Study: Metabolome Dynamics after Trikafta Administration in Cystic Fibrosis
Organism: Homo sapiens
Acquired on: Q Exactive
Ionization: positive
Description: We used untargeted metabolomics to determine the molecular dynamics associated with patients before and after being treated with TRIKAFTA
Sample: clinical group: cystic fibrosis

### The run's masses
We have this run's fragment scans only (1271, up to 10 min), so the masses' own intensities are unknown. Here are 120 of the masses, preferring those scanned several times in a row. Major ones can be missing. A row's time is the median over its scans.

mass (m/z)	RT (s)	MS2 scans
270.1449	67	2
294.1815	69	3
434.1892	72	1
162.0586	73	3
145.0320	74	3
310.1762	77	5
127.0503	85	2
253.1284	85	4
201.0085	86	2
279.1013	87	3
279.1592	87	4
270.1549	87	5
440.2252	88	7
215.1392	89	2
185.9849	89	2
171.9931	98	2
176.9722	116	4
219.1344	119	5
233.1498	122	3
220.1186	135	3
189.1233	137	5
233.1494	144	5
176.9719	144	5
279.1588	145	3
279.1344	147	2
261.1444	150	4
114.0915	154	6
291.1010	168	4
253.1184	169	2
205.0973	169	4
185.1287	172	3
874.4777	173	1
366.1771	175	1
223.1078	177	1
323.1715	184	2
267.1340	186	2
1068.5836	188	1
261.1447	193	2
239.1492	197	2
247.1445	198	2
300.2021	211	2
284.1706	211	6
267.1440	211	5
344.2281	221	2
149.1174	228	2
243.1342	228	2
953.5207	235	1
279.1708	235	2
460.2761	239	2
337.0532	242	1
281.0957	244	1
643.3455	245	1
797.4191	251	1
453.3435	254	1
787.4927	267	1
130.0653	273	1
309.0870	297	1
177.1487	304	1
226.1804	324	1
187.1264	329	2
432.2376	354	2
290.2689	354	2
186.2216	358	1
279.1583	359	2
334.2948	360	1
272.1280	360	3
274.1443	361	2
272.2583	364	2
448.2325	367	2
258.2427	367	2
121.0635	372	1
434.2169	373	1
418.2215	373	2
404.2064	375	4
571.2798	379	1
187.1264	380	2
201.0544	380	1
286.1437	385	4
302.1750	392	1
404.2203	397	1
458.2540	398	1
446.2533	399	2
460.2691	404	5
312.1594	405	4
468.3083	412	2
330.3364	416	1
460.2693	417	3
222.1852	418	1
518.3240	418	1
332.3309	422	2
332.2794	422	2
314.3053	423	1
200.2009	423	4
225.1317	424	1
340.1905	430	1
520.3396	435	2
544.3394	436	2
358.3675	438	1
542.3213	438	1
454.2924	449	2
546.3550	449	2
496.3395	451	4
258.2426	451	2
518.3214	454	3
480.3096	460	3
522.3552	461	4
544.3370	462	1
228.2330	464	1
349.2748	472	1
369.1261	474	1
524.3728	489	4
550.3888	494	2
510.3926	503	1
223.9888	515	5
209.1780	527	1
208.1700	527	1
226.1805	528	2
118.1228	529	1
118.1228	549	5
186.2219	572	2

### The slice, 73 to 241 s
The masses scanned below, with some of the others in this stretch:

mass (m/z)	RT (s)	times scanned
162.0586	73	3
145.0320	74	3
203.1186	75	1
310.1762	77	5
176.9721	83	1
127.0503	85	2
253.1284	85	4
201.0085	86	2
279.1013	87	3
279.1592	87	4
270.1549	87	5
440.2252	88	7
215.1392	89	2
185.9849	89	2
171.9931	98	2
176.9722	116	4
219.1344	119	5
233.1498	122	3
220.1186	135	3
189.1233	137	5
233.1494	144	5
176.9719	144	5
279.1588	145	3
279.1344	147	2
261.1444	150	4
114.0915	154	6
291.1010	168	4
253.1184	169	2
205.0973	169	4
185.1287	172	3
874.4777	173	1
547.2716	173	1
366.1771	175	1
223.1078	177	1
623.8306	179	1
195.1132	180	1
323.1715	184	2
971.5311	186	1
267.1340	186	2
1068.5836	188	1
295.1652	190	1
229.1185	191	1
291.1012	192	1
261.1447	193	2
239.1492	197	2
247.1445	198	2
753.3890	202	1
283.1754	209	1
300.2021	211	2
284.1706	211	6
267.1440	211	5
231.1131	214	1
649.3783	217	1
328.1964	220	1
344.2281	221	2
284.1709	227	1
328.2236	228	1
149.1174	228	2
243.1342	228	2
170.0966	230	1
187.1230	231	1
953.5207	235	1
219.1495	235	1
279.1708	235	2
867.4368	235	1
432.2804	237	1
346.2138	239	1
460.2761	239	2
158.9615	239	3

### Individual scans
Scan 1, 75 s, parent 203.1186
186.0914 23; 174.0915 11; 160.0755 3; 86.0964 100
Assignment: Likely formula C12H14N2O ([M+H]+, ion C12H15N2O+).

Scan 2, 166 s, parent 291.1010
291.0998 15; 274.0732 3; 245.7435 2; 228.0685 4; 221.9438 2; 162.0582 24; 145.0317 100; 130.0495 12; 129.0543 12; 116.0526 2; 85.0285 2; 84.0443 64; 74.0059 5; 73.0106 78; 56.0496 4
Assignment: Tentatively CC=CSCC(NC(=O)CCC(N)C(=O)O)C(=O)O (C11H18N2O5S, [M+H]+). Likely class: Carboxylic acids and derivatives.
Assigned peaks:
- 73.0106 C3H5S+
- 74.0059 C2H4NS+
- 84.0443 C4H6NO+
- 129.0543 C6H9O3+
- 130.0495 C5H8NO3+
- 145.0317 C6H9O2S+
- 162.0582 C6H12NO2S+
- 291.0998 C11H19N2O5S+ (precursor)
Structure candidates for C11H18N2O5S [M+H]+, most likely first:
- 63% CC=CSCC(NC(=O)CCC(N)C(=O)O)C(=O)O
- 37% not listed

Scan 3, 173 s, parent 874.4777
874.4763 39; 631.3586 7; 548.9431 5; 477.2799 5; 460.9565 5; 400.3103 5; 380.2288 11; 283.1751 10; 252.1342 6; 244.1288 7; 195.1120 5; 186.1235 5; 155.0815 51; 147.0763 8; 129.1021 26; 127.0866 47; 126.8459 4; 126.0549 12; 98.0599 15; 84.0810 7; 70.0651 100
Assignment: Likely formula C40H63N11O11 ([M+H]+, ion C40H64N11O11+). Likely class: Polypeptides.
Assigned peaks:
- 70.0651 C4H8N+
- 84.0810 C5H10N+
- 98.0599 C5H8NO+
- 126.0549 C6H8NO2+
- 127.0866 C6H11N2O+
- 129.1021 C6H13N2O+
- 147.0763 C5H11N2O3+
- 155.0815 C7H11N2O2+
- 186.1235 C8H16N3O2+
- 195.1120 C10H15N2O2+
- 244.1288 C10H18N3O4+
- 252.1342 C12H18N3O3+
- 874.4763 C40H64N11O11+ (precursor)
Structure candidates for C40H63N11O11 [M+H]+, most likely first:
- 14% NCCCCC(NC(=O)CNC(=O)C1CCCN1C(=O)C1CCCN1C(=O)C1CCCN1C(=O)C1CCCN1C(=O)CN)C(=O)N1CCCC1C(=O)NC(CCC(N)=O)C(=O)O (in silico)
- 86% not listed

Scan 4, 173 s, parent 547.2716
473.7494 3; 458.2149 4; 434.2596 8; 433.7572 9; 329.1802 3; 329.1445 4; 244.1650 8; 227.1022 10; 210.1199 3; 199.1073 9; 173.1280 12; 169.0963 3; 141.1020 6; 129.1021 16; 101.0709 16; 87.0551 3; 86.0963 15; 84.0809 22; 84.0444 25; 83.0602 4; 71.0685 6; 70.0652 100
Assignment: Likely formula C22H38N6O10 ([M+H]+, ion C22H39N6O10+). A better scan would help confirm this.
Assigned peaks:
- 70.0652 C4H8N+
- 84.0444 C4H6NO+
- 84.0809 C5H10N+
- 86.0963 C5H12N+
- 101.0709 C4H9N2O+
- 129.1021 C6H13N2O+
- 141.1020 C7H13N2O+
- 173.1280 C8H17N2O2+
- 199.1073 C9H15N2O3+
- 227.1022 C10H15N2O4+
- 244.1650 C11H22N3O3+
- 434.2596 C18H36N5O7+
Structure candidates for C22H38N6O10 [M+H]+, most likely first:
- 15% CC(C)CC(NC(=O)C(N)CO)C(=O)NC(CCC(N)=O)C(=O)NC(CCC(=O)O)C(=O)NC(C)C(=O)O (in silico)
- 85% not listed

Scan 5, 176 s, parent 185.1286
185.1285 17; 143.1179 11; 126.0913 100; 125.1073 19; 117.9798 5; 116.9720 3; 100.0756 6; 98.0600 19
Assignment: Likely N-[3-(2-oxopyrrolidin-1-yl)propyl]acetamide, CC(=O)NCCCN1CCCC1=O (C9H16N2O2, [M+H]+). Likely class: Pyrrolidines.
Assigned peaks:
- 98.0600 C5H8NO+ loss of C4H9NO
- 100.0756 C5H10NO+ loss of C4H7NO
- 125.1073 C7H13N2+ loss of C2H4O2
- 126.0913 C7H12NO+ (*CCCN1CCCC1=O)
- 143.1179 C7H15N2O+ loss of C2H2O
- 185.1285 C9H17N2O2+ (precursor)
Structure candidates for C9H16N2O2 [M+H]+, most likely first:
- 77% N-[3-(2-oxopyrrolidin-1-yl)propyl]acetamide, CC(=O)NCCCN1CCCC1=O
- 23% not listed

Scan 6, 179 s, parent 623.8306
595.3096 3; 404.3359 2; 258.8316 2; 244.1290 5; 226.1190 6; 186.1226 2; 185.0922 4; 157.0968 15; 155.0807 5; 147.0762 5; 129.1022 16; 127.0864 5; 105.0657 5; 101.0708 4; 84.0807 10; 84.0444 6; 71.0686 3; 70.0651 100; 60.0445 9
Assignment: Fragments with one fitting formula: 129.1022 C6H13N2O+, 84.0807 C5H10N+, 84.0444 C4H6NO+, 70.0651 C4H8N+, 60.0445 C2H6NO+.

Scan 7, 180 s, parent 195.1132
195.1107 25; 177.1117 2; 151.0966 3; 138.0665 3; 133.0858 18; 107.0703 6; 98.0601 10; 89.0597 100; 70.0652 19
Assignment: Ion formula probably C10H15N2O2+.
Assigned peaks:
- 70.0652 C4H8N+
- 98.0601 C5H8NO+ loss of C5H7NO
- 195.1107 C10H15N2O2+ (precursor)
Structure candidates for C10H14N2O2 [M+H]+, most likely first:
- 17% O=C1C2CCCN2C(=O)C2CCCN12
- 83% not listed

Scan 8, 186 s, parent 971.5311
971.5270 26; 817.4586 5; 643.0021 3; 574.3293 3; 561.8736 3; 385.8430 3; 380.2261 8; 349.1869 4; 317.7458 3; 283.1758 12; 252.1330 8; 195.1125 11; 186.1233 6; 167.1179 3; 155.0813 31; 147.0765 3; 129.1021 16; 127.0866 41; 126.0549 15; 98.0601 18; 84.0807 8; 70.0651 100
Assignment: Ion formula probably C45H71N12O12+.
Assigned peaks:
- 70.0651 C4H8N+
- 84.0807 C5H10N+
- 98.0601 C5H8NO+
- 126.0549 C6H8NO2+
- 127.0866 C6H11N2O+
- 129.1021 C6H13N2O+
- 155.0813 C7H11N2O2+
- 186.1233 C8H16N3O2+
- 195.1125 C10H15N2O2+
- 971.5270 C45H71N12O12+ (precursor)
Structure candidates for C45H70N12O12 [M+H]+, most likely first:
- 11% NCCCCC(NC(=O)CNC(=O)C1CCCN1C(=O)C1CCCN1C(=O)C1CCCN1C(=O)C1CCCN1C(=O)C1CCCN1C(=O)CN)C(=O)N1CCCC1C(=O)NC(CCC(N)=O)C(=O)O (in silico)
- 89% not listed

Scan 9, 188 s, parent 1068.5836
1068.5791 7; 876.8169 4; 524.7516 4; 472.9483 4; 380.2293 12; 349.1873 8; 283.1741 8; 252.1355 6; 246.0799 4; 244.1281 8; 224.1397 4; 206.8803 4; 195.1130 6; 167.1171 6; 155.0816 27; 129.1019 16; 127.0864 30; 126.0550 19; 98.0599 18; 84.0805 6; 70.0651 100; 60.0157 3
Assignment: Fragments with one fitting formula: 155.0816 C7H11N2O2+, 126.0550 C6H8NO2+, 84.0805 C5H10N+, 70.0651 C4H8N+.

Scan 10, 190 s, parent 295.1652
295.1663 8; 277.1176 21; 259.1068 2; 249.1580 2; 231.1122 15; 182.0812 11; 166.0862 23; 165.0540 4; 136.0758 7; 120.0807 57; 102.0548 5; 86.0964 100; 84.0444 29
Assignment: Tentatively H-Leu-Tyr-OH, CC(C)CC(N)C(=O)NC(Cc1ccc(O)cc1)C(=O)O or a related isomer (C15H22N2O4, [M+H]+).
Assigned peaks:
- 84.0444 C4H6NO+
- 86.0964 C5H12N+
- 102.0548 C4H8NO2+
- 120.0807 C8H10N+
- 136.0758 C8H10NO+
- 166.0862 C9H12NO2+
- 182.0812 C9H12NO3+
- 231.1122 C13H15N2O2+
- 295.1663 C15H23N2O4+ (precursor)

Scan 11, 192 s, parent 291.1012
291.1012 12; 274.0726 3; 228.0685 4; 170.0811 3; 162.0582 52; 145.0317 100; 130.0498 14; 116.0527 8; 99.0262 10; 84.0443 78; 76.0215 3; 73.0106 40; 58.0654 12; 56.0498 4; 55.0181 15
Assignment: Tentatively CC=CSCC(NC(=O)CCC(N)C(=O)O)C(=O)O (C11H18N2O5S, [M+H]+). Likely class: Carboxylic acids and derivatives.
Assigned peaks:
- 55.0181 C3H3O+
- 58.0654 C3H8N+
- 73.0106 C3H5S+
- 84.0443 C4H6NO+
- 99.0262 C5H7S+
- 116.0527 C5H10NS+
- 130.0498 C5H8NO3+
- 145.0317 C6H9O2S+
- 162.0582 C6H12NO2S+
- 228.0685 C10H14NO3S+ loss of CH5NO2
- 291.1012 C11H19N2O5S+ (precursor)
Structure candidates for C11H18N2O5S [M+H]+, most likely first:
- 66% CC=CSCC(NC(=O)CCC(N)C(=O)O)C(=O)O
- 34% not listed

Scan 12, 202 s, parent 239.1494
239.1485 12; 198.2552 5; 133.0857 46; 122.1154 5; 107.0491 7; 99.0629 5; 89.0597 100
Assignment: Tentatively pentaethylene glycol, OCCOCCOCCOCCOCCO (C10H22O6, [M+H]+).
Assigned peaks:
- 89.0597 C4H9O2+
- 107.0491 C7H7O+
- 133.0857 C6H13O3+
- 239.1485 C10H23O6+ (precursor)
Structure candidates for C10H22O6 [M+H]+, most likely first:
- 66% pentaethylene glycol, OCCOCCOCCOCCOCCO
- 34% not listed

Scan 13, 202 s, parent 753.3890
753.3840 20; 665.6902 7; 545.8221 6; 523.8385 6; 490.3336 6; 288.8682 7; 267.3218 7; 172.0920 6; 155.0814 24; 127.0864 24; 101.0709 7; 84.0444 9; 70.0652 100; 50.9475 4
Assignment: Likely formula C32H52N10O11 ([M+H]+, ion C32H53N10O11+).
Assigned peaks:
- 70.0652 C4H8N+
- 84.0444 C4H6NO+
- 101.0709 C4H9N2O+
- 127.0864 C6H11N2O+
- 155.0814 C7H11N2O2+
- 490.3336 C21H44N7O6+
- 753.3840 C32H53N10O11+ (precursor)
Structure candidates for C32H52N10O11 [M+H]+, most likely first:
- 9% CC(C)CC(NC(=O)C1CCCN1C(=O)C1CCCN1C(=O)CN)C(=O)NCC(=O)NCC(=O)NC(CCC(N)=O)C(=O)NC(CCC(N)=O)C(=O)O (in silico)
- 6% CCC(C)C(NC(=O)C1CCCN1C(=O)C1CCCN1C(=O)CN)C(=O)NCC(=O)NCC(=O)NC(CCC(N)=O)C(=O)NC(CCC(N)=O)C(=O)O (in silico)
- 85% not listed

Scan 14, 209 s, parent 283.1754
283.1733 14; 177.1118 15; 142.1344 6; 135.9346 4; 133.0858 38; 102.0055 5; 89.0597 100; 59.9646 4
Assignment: Likely Hexaethylene glycol, OCCOCCOCCOCCOCCOCCO (C12H26O7, [M+H]+). Likely class: Organooxygen compounds.
Assigned peaks:
- 89.0597 C4H9O2+ (*CCOCCO)
- 133.0858 C6H13O3+ (*CCOCCOCCO)
- 177.1118 C8H17O4+ (*CCOCCOCCOCCO)
- 283.1733 C12H27O7+ (precursor)
Structure candidates for C12H26O7 [M+H]+, most likely first:
- 82% Hexaethylene glycol, OCCOCCOCCOCCOCCOCCO
- 18% not listed

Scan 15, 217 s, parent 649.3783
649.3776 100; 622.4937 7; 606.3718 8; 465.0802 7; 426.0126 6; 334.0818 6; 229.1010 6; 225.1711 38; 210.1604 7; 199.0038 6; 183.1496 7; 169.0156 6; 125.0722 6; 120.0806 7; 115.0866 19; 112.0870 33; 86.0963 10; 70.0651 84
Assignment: Fragments with one fitting formula: 120.0806 C8H10N+, 115.0866 C5H11N2O+, 86.0963 C5H12N+, 70.0651 C4H8N+.

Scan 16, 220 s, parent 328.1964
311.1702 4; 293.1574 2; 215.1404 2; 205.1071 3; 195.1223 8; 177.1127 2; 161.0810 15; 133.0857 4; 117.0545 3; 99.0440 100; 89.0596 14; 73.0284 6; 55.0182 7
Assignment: Tentatively O=C(O)CCOCCOCCOCCOCCOCCO (C13H26O8, [M+NH4]+). Likely class: Carboxylic acids and derivatives.
Assigned peaks:
- 55.0182 C3H3O+
- 73.0284 C3H5O2+
- 89.0596 C4H9O2+
- 99.0440 C5H7O2+
- 133.0857 C6H13O3+
- 161.0810 C7H13O4+
- 195.1223 C8H19O5+
- 311.1702 C13H27O8+ loss of NH3
Structure candidates for C13H26O8 [M+NH4]+, most likely first:
- 58% O=C(O)CCOCCOCCOCCOCCOCCO
- 42% not listed

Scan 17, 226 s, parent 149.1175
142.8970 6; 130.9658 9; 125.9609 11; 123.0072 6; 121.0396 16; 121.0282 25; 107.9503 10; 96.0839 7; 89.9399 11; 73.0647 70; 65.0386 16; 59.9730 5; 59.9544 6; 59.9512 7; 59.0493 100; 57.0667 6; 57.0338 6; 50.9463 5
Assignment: Likely formula C7H16O3 ([M+H]+, ion C7H17O3+). Likely class: Organooxygen compounds.
Assigned peaks:
- 57.0338 C3H5O+
- 59.0493 C3H7O+ loss of C4H10O2
- 65.0386 C5H5+
- 73.0647 C4H9O+ loss of C3H8O2

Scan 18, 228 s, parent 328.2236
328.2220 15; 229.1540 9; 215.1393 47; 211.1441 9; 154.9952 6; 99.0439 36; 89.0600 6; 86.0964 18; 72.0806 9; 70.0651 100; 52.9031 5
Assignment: Likely formula C16H29N3O4 ([M+H]+, ion C16H30N3O4+).
Assigned peaks:
- 70.0651 C4H8N+
- 72.0806 C4H10N+
- 86.0964 C5H12N+
- 99.0439 C5H7O2+
- 211.1441 C11H19N2O2+
- 215.1393 C10H19N2O3+
- 229.1540 C11H21N2O3+ loss of C5H9NO
- 328.2220 C16H30N3O4+ (precursor)
Structure candidates for C16H29N3O4 [M+H]+, most likely first:
- 13% Ile-Pro-Val, CCC(C)C(N)C(=O)N1CCCC1C(=O)NC(C(=O)O)C(C)C
- 87% not listed

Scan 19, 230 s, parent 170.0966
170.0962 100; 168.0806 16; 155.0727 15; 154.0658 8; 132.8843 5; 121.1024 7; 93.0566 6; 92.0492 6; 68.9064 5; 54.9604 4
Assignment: The ion is C12H12N+.

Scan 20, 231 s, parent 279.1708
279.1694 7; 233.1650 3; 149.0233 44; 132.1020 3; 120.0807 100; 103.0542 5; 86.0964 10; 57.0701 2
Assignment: Likely formula C15H22N2O3 ([M+H]+, ion C15H23N2O3+). Likely class: Carboxylic acids and derivatives.
Assigned peaks:
- 86.0964 C5H12N+
- 103.0542 C8H7+
- 120.0807 C8H10N+
- 149.0233 C8H5O3+
- 279.1694 C15H23N2O3+ (precursor)
Structure candidates for C15H22N2O3 [M+H]+, most likely first:
- 12% H-Leu-Phe-OH, CC(C)CC(N)C(=O)NC(Cc1ccccc1)C(=O)O
- 6% H-Phe-Leu-OH, CC(C)CC(NC(=O)C(N)Cc1ccccc1)C(=O)O
- 5% H-Ile-Phe, CCC(C)C(N)C(=O)NC(Cc1ccccc1)C(=O)O
- 3% Phenylalanylisoleucine, CCC(C)C(NC(=O)C(N)Cc1ccccc1)C(=O)O
- 74% not listed

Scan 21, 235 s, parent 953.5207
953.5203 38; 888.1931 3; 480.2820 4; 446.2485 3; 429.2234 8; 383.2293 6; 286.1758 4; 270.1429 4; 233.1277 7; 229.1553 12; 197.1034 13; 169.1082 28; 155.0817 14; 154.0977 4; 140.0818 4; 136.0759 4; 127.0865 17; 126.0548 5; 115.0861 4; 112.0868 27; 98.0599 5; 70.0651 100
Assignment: Ion formula probably C45H69N12O11+. Likely class: Polypeptides.
Assigned peaks:
- 70.0651 C4H8N+
- 98.0599 C5H8NO+
- 112.0868 C5H10N3+
- 115.0861 C5H11N2O+
- 126.0548 C6H8NO2+
- 127.0865 C6H11N2O+
- 140.0818 C6H10N3O+
- 155.0817 C7H11N2O2+
- 169.1082 C7H13N4O+
- 197.1034 C8H13N4O2+
- 229.1553 C11H21N2O3+
- 233.1277 C13H17N2O2+
- 953.5203 C45H69N12O11+ (precursor)

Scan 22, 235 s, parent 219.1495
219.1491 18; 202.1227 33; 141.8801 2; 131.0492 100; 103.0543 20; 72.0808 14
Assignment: Tentatively Cinnamoyl putrescin, NCCCCNC(=O)C=Cc1ccccc1 (C13H18N2O, [M+H]+). Likely class: Cinnamic acids and derivatives.
Assigned peaks:
- 72.0808 C4H10N+
- 103.0543 C8H7+
- 131.0492 C9H7O+ loss of C4H12N2
- 202.1227 C13H16NO+ loss of NH3
- 219.1491 C13H19N2O+ (precursor)
Structure candidates for C13H18N2O [M+H]+, most likely first:
- 67% Cinnamoyl putrescin, NCCCCNC(=O)C=Cc1ccccc1
- 33% not listed

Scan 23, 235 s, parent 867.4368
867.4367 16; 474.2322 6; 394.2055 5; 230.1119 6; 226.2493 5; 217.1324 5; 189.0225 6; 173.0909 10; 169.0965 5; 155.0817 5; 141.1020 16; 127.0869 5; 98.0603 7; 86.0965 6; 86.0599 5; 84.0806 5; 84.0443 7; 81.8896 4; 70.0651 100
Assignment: Likely formula C41H58N10O11 ([M+H]+, ion C41H59N10O11+).
Assigned peaks:
- 70.0651 C4H8N+
- 84.0443 C4H6NO+
- 84.0806 C5H10N+
- 86.0599 C4H8NO+
- 86.0965 C5H12N+
- 98.0603 C5H8NO+
- 127.0869 C6H11N2O+
- 141.1020 C7H13N2O+
- 155.0817 C7H11N2O2+
- 169.0965 C8H13N2O2+
- 867.4367 C41H59N10O11+ (precursor)

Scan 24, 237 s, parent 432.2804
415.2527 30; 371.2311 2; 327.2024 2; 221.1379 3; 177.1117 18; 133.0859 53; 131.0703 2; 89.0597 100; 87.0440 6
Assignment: Likely Nonaethylene glycol, OCCOCCOCCOCCOCCOCCOCCOCCOCCO (C18H38O10, [M+NH4]+). Likely class: Organooxygen compounds.
Assigned peaks:
- 87.0440 C4H7O2+
- 89.0597 C4H9O2+ (*CCOCCO)
- 133.0859 C6H13O3+ (*CCOCCOCCO)
- 177.1117 C8H17O4+ (*CCOCCOCCOCCO)
- 415.2527 C18H39O10+ loss of NH3
Structure candidates for C18H38O10 [M+NH4]+, most likely first:
- 88% Nonaethylene glycol, OCCOCCOCCOCCOCCOCCOCCOCCOCCO
- 12% not listed

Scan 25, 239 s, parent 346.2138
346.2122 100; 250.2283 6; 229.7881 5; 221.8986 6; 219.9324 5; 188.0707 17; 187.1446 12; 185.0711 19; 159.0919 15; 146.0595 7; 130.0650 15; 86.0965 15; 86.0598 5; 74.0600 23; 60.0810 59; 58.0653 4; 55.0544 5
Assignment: Likely formula C19H28N3O3 ([M]+, ion C19H28N3O3+). Likely class: Carboxylic acids and derivatives.
Assigned peaks:
- 55.0544 C4H7+
- 58.0653 C3H8N+
- 60.0810 C3H10N+
- 74.0600 C3H8NO+
- 86.0598 C4H8NO+
- 86.0965 C5H12N+
- 130.0650 C9H8N+
- 146.0595 C9H8NO+
- 159.0919 C10H11N2+
- 185.0711 C11H9N2O+
- 187.1446 C9H19N2O2+
- 188.0707 C11H10NO2+
- 346.2122 C19H28N3O3+ (precursor)
Structure candidates for C19H28N3O3 [M]+, most likely first:
- 15% CC(C)C(C(=O)NC(Cc1c[nH]c2ccccc12)C(=O)O)[N+](C)(C)C (in silico)
- 85% not listed

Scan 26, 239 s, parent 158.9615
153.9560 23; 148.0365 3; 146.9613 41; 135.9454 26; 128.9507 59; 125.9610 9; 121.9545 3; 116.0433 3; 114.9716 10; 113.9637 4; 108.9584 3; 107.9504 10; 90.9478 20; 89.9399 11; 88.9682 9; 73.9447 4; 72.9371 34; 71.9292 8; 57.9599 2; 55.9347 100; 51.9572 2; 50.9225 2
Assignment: Reads as salt cluster ion.

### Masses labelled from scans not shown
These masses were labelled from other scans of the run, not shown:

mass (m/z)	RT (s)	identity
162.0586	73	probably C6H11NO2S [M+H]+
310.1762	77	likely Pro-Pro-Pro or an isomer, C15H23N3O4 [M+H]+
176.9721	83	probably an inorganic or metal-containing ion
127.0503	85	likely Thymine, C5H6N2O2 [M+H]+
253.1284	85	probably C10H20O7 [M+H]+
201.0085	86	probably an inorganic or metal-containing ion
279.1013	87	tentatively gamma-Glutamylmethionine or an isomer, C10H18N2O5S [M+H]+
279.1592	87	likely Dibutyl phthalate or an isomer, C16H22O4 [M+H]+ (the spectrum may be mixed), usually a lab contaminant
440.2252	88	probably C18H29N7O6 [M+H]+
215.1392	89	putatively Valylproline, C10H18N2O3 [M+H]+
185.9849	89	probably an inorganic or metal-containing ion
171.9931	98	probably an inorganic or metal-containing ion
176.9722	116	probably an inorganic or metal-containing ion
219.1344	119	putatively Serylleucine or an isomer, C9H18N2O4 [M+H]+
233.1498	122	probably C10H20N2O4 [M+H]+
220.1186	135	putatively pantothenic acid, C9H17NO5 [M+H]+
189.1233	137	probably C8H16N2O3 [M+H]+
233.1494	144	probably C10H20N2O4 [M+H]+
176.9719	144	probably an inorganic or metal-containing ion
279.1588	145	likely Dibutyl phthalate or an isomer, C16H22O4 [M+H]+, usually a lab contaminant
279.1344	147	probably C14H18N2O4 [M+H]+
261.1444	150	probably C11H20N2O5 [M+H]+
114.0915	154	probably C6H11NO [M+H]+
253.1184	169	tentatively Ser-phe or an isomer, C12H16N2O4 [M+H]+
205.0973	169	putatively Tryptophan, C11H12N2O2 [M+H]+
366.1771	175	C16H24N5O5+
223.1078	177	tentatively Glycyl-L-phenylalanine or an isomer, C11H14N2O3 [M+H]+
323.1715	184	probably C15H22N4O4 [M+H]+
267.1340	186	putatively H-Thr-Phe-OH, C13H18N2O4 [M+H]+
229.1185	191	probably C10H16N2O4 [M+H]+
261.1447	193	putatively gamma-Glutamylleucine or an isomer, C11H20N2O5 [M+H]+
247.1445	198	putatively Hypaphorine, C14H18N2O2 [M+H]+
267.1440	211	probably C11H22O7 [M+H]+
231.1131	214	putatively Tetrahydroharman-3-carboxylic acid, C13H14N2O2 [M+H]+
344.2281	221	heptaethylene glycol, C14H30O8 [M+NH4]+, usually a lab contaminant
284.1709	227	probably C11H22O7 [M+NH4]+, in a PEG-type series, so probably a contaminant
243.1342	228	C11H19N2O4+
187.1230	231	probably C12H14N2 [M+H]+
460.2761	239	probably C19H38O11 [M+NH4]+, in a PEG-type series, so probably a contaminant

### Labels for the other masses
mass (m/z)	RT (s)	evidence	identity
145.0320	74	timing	probably [M+H-NH3]+ of the molecule that gives 162.0586 (C6H11NO2S)
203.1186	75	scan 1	probably C12H14N2O [M+H]+
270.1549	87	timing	probably [M+NH4]+ of the molecule that gives 253.1284 (C10H20O7)
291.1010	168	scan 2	tentatively CC=CSCC(NC(=O)CCC(N)C(=O)O)C(=O)O, C11H18N2O5S [M+H]+
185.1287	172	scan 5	likely N-[3-(2-oxopyrrolidin-1-yl)propyl]acetamide, C9H16N2O2 [M+H]+
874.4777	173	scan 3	probably C40H63N11O11 [M+H]+
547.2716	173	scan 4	probably C22H38N6O10 [M+H]+
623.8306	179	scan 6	unknown
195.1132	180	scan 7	tentatively C10H15N2O2+
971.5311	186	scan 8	tentatively C45H71N12O12+
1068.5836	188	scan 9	unknown
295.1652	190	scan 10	tentatively H-Leu-Tyr-OH or an isomer, C15H22N2O4 [M+H]+
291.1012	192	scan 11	tentatively CC=CSCC(NC(=O)CCC(N)C(=O)O)C(=O)O, C11H18N2O5S [M+H]+
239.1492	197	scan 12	tentatively pentaethylene glycol, C10H22O6 [M+H]+, usually a lab contaminant
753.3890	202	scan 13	probably C32H52N10O11 [M+H]+
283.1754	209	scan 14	likely Hexaethylene glycol, C12H26O7 [M+H]+, usually a lab contaminant
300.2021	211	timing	probably [M+NH4]+ of the molecule that gives 283.1754 (likely Hexaethylene glycol), usually a lab contaminant
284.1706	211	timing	probably [M+NH4]+ of the molecule that gives 267.1440 (C11H22O7)
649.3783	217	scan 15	unknown
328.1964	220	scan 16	tentatively O=C(O)CCOCCOCCOCCOCCOCCO, C13H26O8 [M+NH4]+, usually a lab contaminant
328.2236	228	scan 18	probably C16H29N3O4 [M+H]+
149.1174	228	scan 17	probably C7H16O3 [M+H]+
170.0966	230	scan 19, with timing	probably [M+H-NH3]+ of the molecule that gives 187.1230 (C12H14N2)
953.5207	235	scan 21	tentatively C45H69N12O11+
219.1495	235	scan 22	tentatively Cinnamoyl putrescin, C13H18N2O [M+H]+
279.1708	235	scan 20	probably C15H22N2O3 [M+H]+
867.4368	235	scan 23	probably C41H58N10O11 [M+H]+
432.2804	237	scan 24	likely Nonaethylene glycol, C18H38O10 [M+NH4]+, usually a lab contaminant
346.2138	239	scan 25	probably C19H28N3O3 [M]+
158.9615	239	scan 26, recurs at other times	probably a salt cluster ion (perhaps background, or a peak's tail)

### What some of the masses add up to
- At 73 s, 2 masses probably come from one molecule, C6H11NO2S: 162.0586 [M+H]+ and 145.0320 [M+H-NH3]+.
- At 85 s, 2 masses probably come from one molecule, C10H20O7: 253.1284 [M+H]+ and 270.1549 [M+NH4]+.
- At 209 s, 2 masses probably come from one molecule, likely Hexaethylene glycol (C12H26O7), usually a lab contaminant: 283.1754 [M+H]+ and 300.2021 [M+NH4]+.
- At 211 s, 2 masses probably come from one molecule, C11H22O7: 267.1440 [M+H]+ and 284.1706 [M+NH4]+.
- At 231 s, 2 masses probably come from one molecule, C12H14N2: 187.1230 [M+H]+ and 170.0966 [M+H-NH3]+.